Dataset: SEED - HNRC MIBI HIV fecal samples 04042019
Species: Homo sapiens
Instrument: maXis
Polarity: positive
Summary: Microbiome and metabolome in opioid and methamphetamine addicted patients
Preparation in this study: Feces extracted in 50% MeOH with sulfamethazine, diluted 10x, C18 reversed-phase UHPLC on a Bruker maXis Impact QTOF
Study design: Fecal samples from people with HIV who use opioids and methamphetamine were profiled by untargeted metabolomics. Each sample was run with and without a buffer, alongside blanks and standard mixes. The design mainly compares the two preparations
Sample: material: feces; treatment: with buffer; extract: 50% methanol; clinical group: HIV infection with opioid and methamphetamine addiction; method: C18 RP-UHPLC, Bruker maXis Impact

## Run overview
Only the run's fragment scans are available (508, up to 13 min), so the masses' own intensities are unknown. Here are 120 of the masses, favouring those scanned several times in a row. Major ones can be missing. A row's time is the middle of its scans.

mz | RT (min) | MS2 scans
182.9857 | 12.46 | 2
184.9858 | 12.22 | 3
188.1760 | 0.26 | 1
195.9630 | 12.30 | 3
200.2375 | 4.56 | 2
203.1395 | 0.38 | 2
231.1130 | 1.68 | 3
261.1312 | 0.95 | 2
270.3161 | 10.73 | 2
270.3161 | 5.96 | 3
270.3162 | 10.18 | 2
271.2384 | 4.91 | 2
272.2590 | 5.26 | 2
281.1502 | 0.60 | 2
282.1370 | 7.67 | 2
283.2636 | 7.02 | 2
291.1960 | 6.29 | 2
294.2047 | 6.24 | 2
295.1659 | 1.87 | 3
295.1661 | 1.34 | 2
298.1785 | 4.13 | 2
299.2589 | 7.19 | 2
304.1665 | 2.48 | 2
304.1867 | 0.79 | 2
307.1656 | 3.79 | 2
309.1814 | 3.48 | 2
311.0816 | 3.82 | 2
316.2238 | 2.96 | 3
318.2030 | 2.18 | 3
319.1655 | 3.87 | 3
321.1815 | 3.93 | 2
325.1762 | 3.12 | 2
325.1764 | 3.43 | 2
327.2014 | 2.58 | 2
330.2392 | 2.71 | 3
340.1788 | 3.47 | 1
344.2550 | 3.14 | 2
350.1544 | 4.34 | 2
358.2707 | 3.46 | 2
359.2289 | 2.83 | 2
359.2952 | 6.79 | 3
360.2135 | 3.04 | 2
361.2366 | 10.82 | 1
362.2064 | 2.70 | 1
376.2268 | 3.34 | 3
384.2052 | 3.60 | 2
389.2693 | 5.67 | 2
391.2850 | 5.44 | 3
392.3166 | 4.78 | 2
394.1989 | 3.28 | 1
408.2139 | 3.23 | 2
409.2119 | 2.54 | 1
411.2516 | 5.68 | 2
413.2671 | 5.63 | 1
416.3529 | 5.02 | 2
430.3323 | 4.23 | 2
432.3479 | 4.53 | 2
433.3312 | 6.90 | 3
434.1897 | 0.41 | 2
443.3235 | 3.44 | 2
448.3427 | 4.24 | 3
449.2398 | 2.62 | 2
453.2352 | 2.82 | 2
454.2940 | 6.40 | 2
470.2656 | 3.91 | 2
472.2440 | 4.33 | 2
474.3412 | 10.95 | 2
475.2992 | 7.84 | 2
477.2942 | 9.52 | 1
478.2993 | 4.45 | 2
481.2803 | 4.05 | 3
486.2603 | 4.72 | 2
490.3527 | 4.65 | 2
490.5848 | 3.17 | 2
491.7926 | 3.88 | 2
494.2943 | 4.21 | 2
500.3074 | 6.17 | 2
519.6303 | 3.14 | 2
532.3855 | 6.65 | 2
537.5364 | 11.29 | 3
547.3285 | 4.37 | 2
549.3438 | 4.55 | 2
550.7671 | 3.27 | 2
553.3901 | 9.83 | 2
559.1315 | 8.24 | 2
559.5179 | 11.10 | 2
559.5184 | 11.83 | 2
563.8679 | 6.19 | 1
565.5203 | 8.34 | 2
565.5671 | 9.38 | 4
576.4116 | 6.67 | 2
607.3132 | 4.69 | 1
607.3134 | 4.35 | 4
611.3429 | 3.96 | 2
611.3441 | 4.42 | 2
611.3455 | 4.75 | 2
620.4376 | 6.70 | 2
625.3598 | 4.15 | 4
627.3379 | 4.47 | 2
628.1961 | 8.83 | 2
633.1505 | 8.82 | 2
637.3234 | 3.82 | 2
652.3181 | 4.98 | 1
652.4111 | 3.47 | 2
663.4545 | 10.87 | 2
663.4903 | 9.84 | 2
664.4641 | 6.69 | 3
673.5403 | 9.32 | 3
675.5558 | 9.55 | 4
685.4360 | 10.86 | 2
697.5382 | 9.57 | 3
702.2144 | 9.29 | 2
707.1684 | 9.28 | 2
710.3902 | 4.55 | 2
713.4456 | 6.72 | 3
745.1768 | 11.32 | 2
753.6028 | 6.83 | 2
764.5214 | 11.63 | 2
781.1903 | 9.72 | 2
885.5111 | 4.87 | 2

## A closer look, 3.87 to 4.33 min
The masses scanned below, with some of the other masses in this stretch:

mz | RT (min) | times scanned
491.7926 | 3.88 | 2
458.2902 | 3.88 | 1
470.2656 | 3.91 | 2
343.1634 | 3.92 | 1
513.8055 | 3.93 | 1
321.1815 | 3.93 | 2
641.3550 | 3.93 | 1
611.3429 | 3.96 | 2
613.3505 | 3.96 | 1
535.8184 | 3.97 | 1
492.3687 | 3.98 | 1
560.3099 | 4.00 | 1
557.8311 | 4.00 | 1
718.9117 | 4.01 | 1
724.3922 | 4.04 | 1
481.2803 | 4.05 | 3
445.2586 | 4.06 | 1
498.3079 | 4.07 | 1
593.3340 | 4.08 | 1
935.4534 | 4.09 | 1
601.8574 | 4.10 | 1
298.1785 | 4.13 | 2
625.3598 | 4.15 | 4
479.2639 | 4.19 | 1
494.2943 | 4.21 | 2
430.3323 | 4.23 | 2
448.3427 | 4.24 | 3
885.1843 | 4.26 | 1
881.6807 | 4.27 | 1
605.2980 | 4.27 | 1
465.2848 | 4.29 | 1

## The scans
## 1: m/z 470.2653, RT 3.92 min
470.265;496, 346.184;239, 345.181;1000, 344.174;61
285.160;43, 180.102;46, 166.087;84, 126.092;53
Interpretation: Ion formula C26H36N3O5+; adduct and structure open. May be an in-source fragment.
Peak formulas, by exact mass: 470.265 = C26H36N3O5+ (precursor); 345.181 = C19H25N2O4+; 285.160 = C17H21N2O2+; 180.102 = C10H14NO2+; 166.087 = C9H12NO2+; 126.092 = C7H12NO+

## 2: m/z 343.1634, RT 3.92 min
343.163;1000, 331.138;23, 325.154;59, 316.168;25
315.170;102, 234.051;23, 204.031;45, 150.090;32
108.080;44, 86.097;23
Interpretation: Best ion formula, uncertain: C17H24N2NaO4+.

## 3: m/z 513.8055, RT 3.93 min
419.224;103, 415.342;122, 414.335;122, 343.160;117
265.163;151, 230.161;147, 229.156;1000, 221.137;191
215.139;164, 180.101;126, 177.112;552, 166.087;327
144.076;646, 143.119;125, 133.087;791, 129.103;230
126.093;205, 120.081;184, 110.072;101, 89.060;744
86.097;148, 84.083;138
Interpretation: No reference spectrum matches. No confident formula. Fragments with one fitting formula: 166.087 C9H12NO2+, 144.076 C5H10N3O2+, 129.103 C6H13N2O+, 120.081 C8H10N+, 110.072 C5H8N3+, 89.060 C4H9O2+, 86.097 C5H12N+. Often a marker: 120.081 (phenylalanine immonium), 89.060 (polyethylene glycol unit); isomers are possible.

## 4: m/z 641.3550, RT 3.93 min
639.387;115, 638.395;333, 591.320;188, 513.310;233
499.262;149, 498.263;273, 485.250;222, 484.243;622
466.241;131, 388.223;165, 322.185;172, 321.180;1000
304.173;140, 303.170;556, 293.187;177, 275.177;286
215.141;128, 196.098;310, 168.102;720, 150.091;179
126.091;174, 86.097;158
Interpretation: Best ion formula, uncertain: C34H49N4O8+. This ion alone may not settle the call.
Peak formulas, by exact mass: 591.320 = C33H43N4O6+; 513.310 = C33H41N2O3+; 498.263 = C29H38O7+•; 388.223 = C21H30N3O4+; 321.180 = C17H25N2O4+; 303.170 = C17H23N2O3+; 293.187 = C16H25N2O3+; 275.177 = C16H23N2O2+; 215.141 = C13H17N3+•; 196.098 = C10H14NO3+; 168.102 = C9H14NO2+; 150.091 = C9H12NO+; 126.091 = C7H12NO+; 86.097 = C5H12N+

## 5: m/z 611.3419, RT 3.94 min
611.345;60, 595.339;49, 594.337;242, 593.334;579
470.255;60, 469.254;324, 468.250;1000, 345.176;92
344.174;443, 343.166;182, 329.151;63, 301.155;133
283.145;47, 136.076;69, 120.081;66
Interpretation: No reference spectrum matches. No confident formula. Fragments with one fitting formula: 136.076 C8H10NO+, 120.081 C8H10N+.

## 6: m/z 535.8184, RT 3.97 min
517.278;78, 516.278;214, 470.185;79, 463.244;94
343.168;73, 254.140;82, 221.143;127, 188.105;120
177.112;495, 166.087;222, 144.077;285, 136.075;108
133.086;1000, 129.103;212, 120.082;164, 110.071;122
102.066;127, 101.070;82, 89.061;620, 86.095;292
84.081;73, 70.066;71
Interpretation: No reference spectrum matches. No confident formula. Fragments with one fitting formula: 144.077 C5H10N3O2+, 136.075 C8H10NO+, 133.086 C6H13O3+, 129.103 C6H13N2O+, 110.071 C5H8N3+, 102.066 C3H8N3O+, 84.081 C5H10N+, 70.066 C4H8N+. Often a marker: 133.086 (polyethylene glycol unit); isomers are possible.

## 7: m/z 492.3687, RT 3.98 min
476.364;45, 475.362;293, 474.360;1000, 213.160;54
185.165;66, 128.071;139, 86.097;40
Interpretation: Best ion formula, uncertain: C29H50NO5+. A better scan would help confirm this.
Peak formulas, by exact mass: 474.360 = C29H48NO4+ (loss of H2O); 128.071 = C6H10NO2+; 86.097 = C5H12N+

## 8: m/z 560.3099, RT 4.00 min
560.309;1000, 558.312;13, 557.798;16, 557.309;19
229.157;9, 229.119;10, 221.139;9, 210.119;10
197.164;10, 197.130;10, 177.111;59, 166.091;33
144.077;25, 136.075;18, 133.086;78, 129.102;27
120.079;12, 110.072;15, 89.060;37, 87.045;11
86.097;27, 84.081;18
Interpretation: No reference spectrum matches. No confident formula. Fragments with one fitting formula: 133.086 C6H13O3+, 89.060 C4H9O2+, 86.097 C5H12N+. Often a marker: 133.086 (polyethylene glycol unit), 89.060 (polyethylene glycol unit), 86.097 (leucine or isoleucine immonium); isomers are possible.

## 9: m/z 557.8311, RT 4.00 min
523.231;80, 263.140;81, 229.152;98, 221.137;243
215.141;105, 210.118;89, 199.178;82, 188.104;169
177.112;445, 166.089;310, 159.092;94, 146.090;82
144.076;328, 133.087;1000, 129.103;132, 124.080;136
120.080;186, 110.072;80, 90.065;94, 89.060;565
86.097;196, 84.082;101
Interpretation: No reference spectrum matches. No confident formula. Fragments with one fitting formula: 159.092 C10H11N2+, 129.103 C6H13N2O+, 110.072 C5H8N3+, 89.060 C4H9O2+, 86.097 C5H12N+. Often a marker: 89.060 (polyethylene glycol unit), 86.097 (leucine or isoleucine immonium); isomers are possible.

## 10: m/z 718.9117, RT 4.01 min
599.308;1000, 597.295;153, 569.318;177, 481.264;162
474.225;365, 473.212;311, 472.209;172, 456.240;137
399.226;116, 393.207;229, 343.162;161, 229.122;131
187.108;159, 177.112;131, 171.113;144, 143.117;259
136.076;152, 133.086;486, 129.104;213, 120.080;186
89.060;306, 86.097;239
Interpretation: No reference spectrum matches. No confident formula. Fragments with one fitting formula: 171.113 C8H15N2O2+, 136.076 C8H10NO+, 133.086 C6H13O3+, 89.060 C4H9O2+. Often a marker: 136.076 (tyrosine immonium), 133.086 (polyethylene glycol unit), 89.060 (polyethylene glycol unit); isomers are possible.

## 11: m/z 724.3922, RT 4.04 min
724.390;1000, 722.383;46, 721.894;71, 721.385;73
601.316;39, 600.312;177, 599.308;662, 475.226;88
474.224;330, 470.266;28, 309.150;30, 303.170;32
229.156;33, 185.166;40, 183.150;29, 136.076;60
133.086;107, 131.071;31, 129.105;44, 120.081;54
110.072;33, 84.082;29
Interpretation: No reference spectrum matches. No confident formula. Fragments with one fitting formula: 136.076 C8H10NO+, 120.081 C8H10N+.

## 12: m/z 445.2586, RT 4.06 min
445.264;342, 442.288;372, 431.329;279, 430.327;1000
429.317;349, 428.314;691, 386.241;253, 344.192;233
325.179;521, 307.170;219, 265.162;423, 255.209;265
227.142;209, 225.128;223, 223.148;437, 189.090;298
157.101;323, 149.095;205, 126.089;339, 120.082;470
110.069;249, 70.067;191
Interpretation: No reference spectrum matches. No confident formula. Fragments with one fitting formula: 157.101 C12H13+.

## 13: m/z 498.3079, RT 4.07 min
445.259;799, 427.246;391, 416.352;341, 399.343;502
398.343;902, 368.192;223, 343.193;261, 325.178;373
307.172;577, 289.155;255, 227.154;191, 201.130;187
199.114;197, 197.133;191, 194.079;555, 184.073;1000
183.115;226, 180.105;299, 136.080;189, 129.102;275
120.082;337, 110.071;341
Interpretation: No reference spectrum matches. No confident formula. Fragments with one fitting formula: 129.102 C6H13N2O+, 110.071 C5H8N3+. Often a marker: 110.071 (histidine immonium); isomers are possible.

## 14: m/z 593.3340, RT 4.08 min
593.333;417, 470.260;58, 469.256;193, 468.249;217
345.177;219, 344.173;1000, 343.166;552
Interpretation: C33H45N4O6+; most likely C33H44N4O6 as [M+H]+. No structure assigned. Likely class: Tetrapyrroles and derivatives.
Peak formulas, by exact mass: 593.333 = C33H45N4O6+ (precursor); 468.249 = C26H34N3O5+; 344.173 = C19H24N2O4+•; 343.166 = C19H23N2O4+
Possible structures for C33H44N4O6 [M+H]+ (probability): CCC1=C(C)C(Cc2[nH]c(C=C3N=C(CC4NC(=O)C(C)C4CC)C(C)=C3CCC(=O)O)c(CCC(=O)O)c2C)NC1=O (in silico) 0.16; other 0.84

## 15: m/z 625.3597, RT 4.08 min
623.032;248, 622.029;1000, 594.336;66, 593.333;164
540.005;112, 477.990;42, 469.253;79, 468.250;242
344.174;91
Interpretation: Ion formula C34H49N4O7+; adduct and structure open. A better scan would help confirm this. Much of the strong signal is not assigned to this ion.

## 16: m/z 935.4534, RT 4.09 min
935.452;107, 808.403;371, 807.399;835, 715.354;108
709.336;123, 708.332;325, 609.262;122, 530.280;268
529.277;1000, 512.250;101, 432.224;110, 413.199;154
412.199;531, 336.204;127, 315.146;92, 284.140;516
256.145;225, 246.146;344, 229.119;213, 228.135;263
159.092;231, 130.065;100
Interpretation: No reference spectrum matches. No confident formula. Fragments with one fitting formula: 159.092 C10H11N2+, 130.065 C9H8N+. Often a marker: 159.092 (tryptophan immonium); isomers are possible.

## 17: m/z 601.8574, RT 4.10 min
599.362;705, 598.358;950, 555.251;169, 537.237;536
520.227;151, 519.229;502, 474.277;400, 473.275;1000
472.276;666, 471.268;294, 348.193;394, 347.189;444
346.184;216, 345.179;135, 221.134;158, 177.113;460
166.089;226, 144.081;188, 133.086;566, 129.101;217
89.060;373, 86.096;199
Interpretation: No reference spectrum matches. No confident formula. Fragments with one fitting formula: 144.081 C10H10N+, 133.086 C6H13O3+, 89.060 C4H9O2+. Often a marker: 133.086 (polyethylene glycol unit), 89.060 (polyethylene glycol unit); isomers are possible.

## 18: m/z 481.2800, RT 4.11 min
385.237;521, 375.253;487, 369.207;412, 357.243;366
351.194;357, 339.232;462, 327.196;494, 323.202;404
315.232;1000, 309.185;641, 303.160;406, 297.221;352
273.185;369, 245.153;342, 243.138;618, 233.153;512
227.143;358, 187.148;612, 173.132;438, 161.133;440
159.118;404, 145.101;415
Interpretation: Best ion formula, uncertain: C26H41O8+.
Peak formulas, by exact mass: 385.237 = C24H33O4+; 375.253 = C23H35O4+; 369.207 = C23H29O4+; 357.243 = C23H33O3+; 339.232 = C23H31O2+; 315.232 = C21H31O2+; 303.160 = C18H23O4+; 297.221 = C21H29O+; 273.185 = C18H25O2+; 243.138 = C16H19O2+; 227.143 = C16H19O+; 187.148 = C14H19+; 173.132 = C13H17+; 161.133 = C12H17+; 159.118 = C12H15+; 145.101 = C11H13+

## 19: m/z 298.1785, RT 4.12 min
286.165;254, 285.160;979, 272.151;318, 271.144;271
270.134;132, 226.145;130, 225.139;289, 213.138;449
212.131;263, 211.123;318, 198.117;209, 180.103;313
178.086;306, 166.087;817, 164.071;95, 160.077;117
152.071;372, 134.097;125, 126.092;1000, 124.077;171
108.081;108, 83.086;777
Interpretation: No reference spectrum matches. No confident formula. Fragments with one fitting formula: 166.087 C9H12NO2+, 152.071 C8H10NO2+, 126.092 C7H12NO+, 108.081 C7H10N+, 83.086 C6H11+.

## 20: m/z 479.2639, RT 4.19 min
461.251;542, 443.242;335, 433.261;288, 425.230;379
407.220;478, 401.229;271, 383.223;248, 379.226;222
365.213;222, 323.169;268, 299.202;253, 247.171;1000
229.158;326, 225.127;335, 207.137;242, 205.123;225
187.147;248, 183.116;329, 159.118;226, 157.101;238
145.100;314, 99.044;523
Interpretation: C26H39O8+; most likely C26H38O8 as [M+H]+. No structure assigned.
Peak formulas, by exact mass: 383.223 = C24H31O4+; 299.202 = C20H27O2+; 247.171 = C16H23O2+; 229.158 = C16H21O+; 225.127 = C16H17O+; 207.137 = C13H19O2+; 205.123 = C13H17O2+; 183.116 = C14H15+; 159.118 = C12H15+; 157.101 = C12H13+; 145.100 = C11H13+; 99.044 = C5H7O2+
Possible structures for C26H38O8 [M+H]+ (probability): C=C1CC2C(C)(CCC(=O)O)C(C(C)(C)O)CCC2(C)C2C(=O)OC(C)(C(=O)OC)C(=O)C12C 0.18; C=C1CC2C(C)(CCC(=O)O)C(C(C)(C)O)CCC2(C)C2(C(=O)OC)C(=O)C(C)(O)C(=O)C12C 0.04; other 0.78

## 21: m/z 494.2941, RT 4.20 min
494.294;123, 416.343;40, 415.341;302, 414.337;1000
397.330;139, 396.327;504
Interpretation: C27H44NO5S+; most likely C27H43NO5S as [M+H]+. No structure assigned.
Peak formulas, by exact mass: 494.294 = C27H44NO5S+ (precursor); 414.337 = C27H44NO2+ (loss of SO3); 396.327 = C27H42NO+ (loss of H2O4S)

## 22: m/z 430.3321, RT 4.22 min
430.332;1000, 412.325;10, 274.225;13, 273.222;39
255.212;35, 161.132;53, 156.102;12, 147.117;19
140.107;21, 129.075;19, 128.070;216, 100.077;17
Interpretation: C27H44NO3+; most likely C27H43NO3 as [M+H]+. No structure assigned. Likely class: Steroids and steroid derivatives.
Peak formulas, by exact mass: 430.332 = C27H44NO3+ (precursor); 273.222 = C19H29O+; 255.212 = C19H27+; 161.132 = C12H17+; 156.102 = C8H14NO2+; 147.117 = C11H15+; 140.107 = C8H14NO+; 128.070 = C6H10NO2+

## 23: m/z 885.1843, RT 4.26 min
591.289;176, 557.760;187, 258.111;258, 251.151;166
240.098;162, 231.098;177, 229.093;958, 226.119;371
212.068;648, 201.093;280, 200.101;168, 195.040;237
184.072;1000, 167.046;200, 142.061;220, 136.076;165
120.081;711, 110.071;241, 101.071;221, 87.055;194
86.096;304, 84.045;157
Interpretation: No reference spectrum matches. No confident formula. Fragments with one fitting formula: 136.076 C8H10NO+, 120.081 C8H10N+, 110.071 C5H8N3+, 101.071 C4H9N2O+, 87.055 C3H7N2O+, 84.045 C4H6NO+. Often a marker: 136.076 (tyrosine immonium), 120.081 (phenylalanine immonium), 110.071 (histidine immonium); isomers are possible.

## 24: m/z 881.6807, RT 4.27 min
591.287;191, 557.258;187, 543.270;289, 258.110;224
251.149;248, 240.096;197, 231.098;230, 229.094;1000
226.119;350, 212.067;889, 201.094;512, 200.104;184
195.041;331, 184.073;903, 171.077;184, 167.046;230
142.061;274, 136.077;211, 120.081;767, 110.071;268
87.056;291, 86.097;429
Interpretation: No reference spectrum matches. No confident formula. Fragments with one fitting formula: 171.077 C7H11N2O3+, 142.061 C5H8N3O2+, 120.081 C8H10N+, 110.071 C5H8N3+, 87.056 C3H7N2O+, 86.097 C5H12N+. Often a marker: 120.081 (phenylalanine immonium), 110.071 (histidine immonium); isomers are possible.

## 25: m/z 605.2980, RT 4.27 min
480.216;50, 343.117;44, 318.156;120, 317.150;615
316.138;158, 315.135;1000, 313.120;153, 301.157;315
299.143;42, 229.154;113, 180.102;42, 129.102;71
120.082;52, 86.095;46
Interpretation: C33H41N4O7+; most likely C33H40N4O7 as [M+H]+. No structure assigned. Likely class: Tetrapyrroles and derivatives.
Peak formulas, by exact mass: 317.150 = C17H21N2O4+; 315.135 = C17H19N2O4+; 299.143 = C22H19O+; 229.154 = C11H21N2O3+; 180.102 = C10H14NO2+; 129.102 = C6H13N2O+

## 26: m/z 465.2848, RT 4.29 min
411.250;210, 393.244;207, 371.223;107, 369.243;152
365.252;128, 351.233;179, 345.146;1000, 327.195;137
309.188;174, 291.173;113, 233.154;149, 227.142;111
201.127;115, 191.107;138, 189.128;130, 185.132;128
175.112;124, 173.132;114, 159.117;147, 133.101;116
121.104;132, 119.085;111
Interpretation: Ion formula C26H41O7+; adduct and structure open. A better scan would help confirm this.
Peak formulas, by exact mass: 393.244 = C26H33O3+; 371.223 = C23H31O4+; 369.243 = C24H33O3+; 351.233 = C24H31O2+; 233.154 = C15H21O2+; 201.127 = C14H17O+; 191.107 = C12H15O2+; 189.128 = C13H17O+; 185.132 = C14H17+; 175.112 = C12H15O+; 173.132 = C13H17+; 159.117 = C12H15+; 133.101 = C10H13+; 119.085 = C9H11+

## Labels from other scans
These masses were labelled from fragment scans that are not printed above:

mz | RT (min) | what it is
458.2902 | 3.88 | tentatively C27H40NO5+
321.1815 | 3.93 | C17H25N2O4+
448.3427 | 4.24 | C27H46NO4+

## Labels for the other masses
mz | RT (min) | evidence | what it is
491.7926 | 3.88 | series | likely an ethoxylated polymer, one of a series with steps of C2H4O
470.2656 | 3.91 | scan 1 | probably C26H36N3O5+
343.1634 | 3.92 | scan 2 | tentatively C17H24N2NaO4+
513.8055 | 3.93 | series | likely an ethoxylated polymer, one of a series with steps of C2H4O
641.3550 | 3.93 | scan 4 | tentatively C34H49N4O8+
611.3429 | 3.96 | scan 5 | unassigned
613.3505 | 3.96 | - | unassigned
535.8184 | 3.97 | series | likely an ethoxylated polymer, one of a series with steps of C2H4O
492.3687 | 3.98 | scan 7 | tentatively C29H50NO5+
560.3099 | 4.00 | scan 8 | unassigned
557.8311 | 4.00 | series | likely an ethoxylated polymer, one of a series with steps of C2H4O
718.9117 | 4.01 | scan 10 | unassigned
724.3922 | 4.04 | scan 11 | unassigned
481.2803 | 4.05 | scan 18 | tentatively C26H41O8+
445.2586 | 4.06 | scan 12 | unassigned
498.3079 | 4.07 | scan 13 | unassigned
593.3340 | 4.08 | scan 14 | probably C33H44N4O6 [M+H]+
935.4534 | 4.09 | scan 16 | unassigned
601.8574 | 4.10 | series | likely an ethoxylated polymer, one of a series with steps of C2H4O
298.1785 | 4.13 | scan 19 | unassigned
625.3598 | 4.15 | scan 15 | probably C34H49N4O7+ (the spectrum may be mixed)
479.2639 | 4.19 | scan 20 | probably C26H38O8 [M+H]+
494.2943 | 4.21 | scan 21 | probably C27H43NO5S [M+H]+
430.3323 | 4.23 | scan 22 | probably C27H43NO3 [M+H]+
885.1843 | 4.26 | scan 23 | unassigned
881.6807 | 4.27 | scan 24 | unassigned
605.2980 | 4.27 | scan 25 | probably C33H40N4O7 [M+H]+
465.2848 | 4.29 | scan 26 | probably C26H41O7+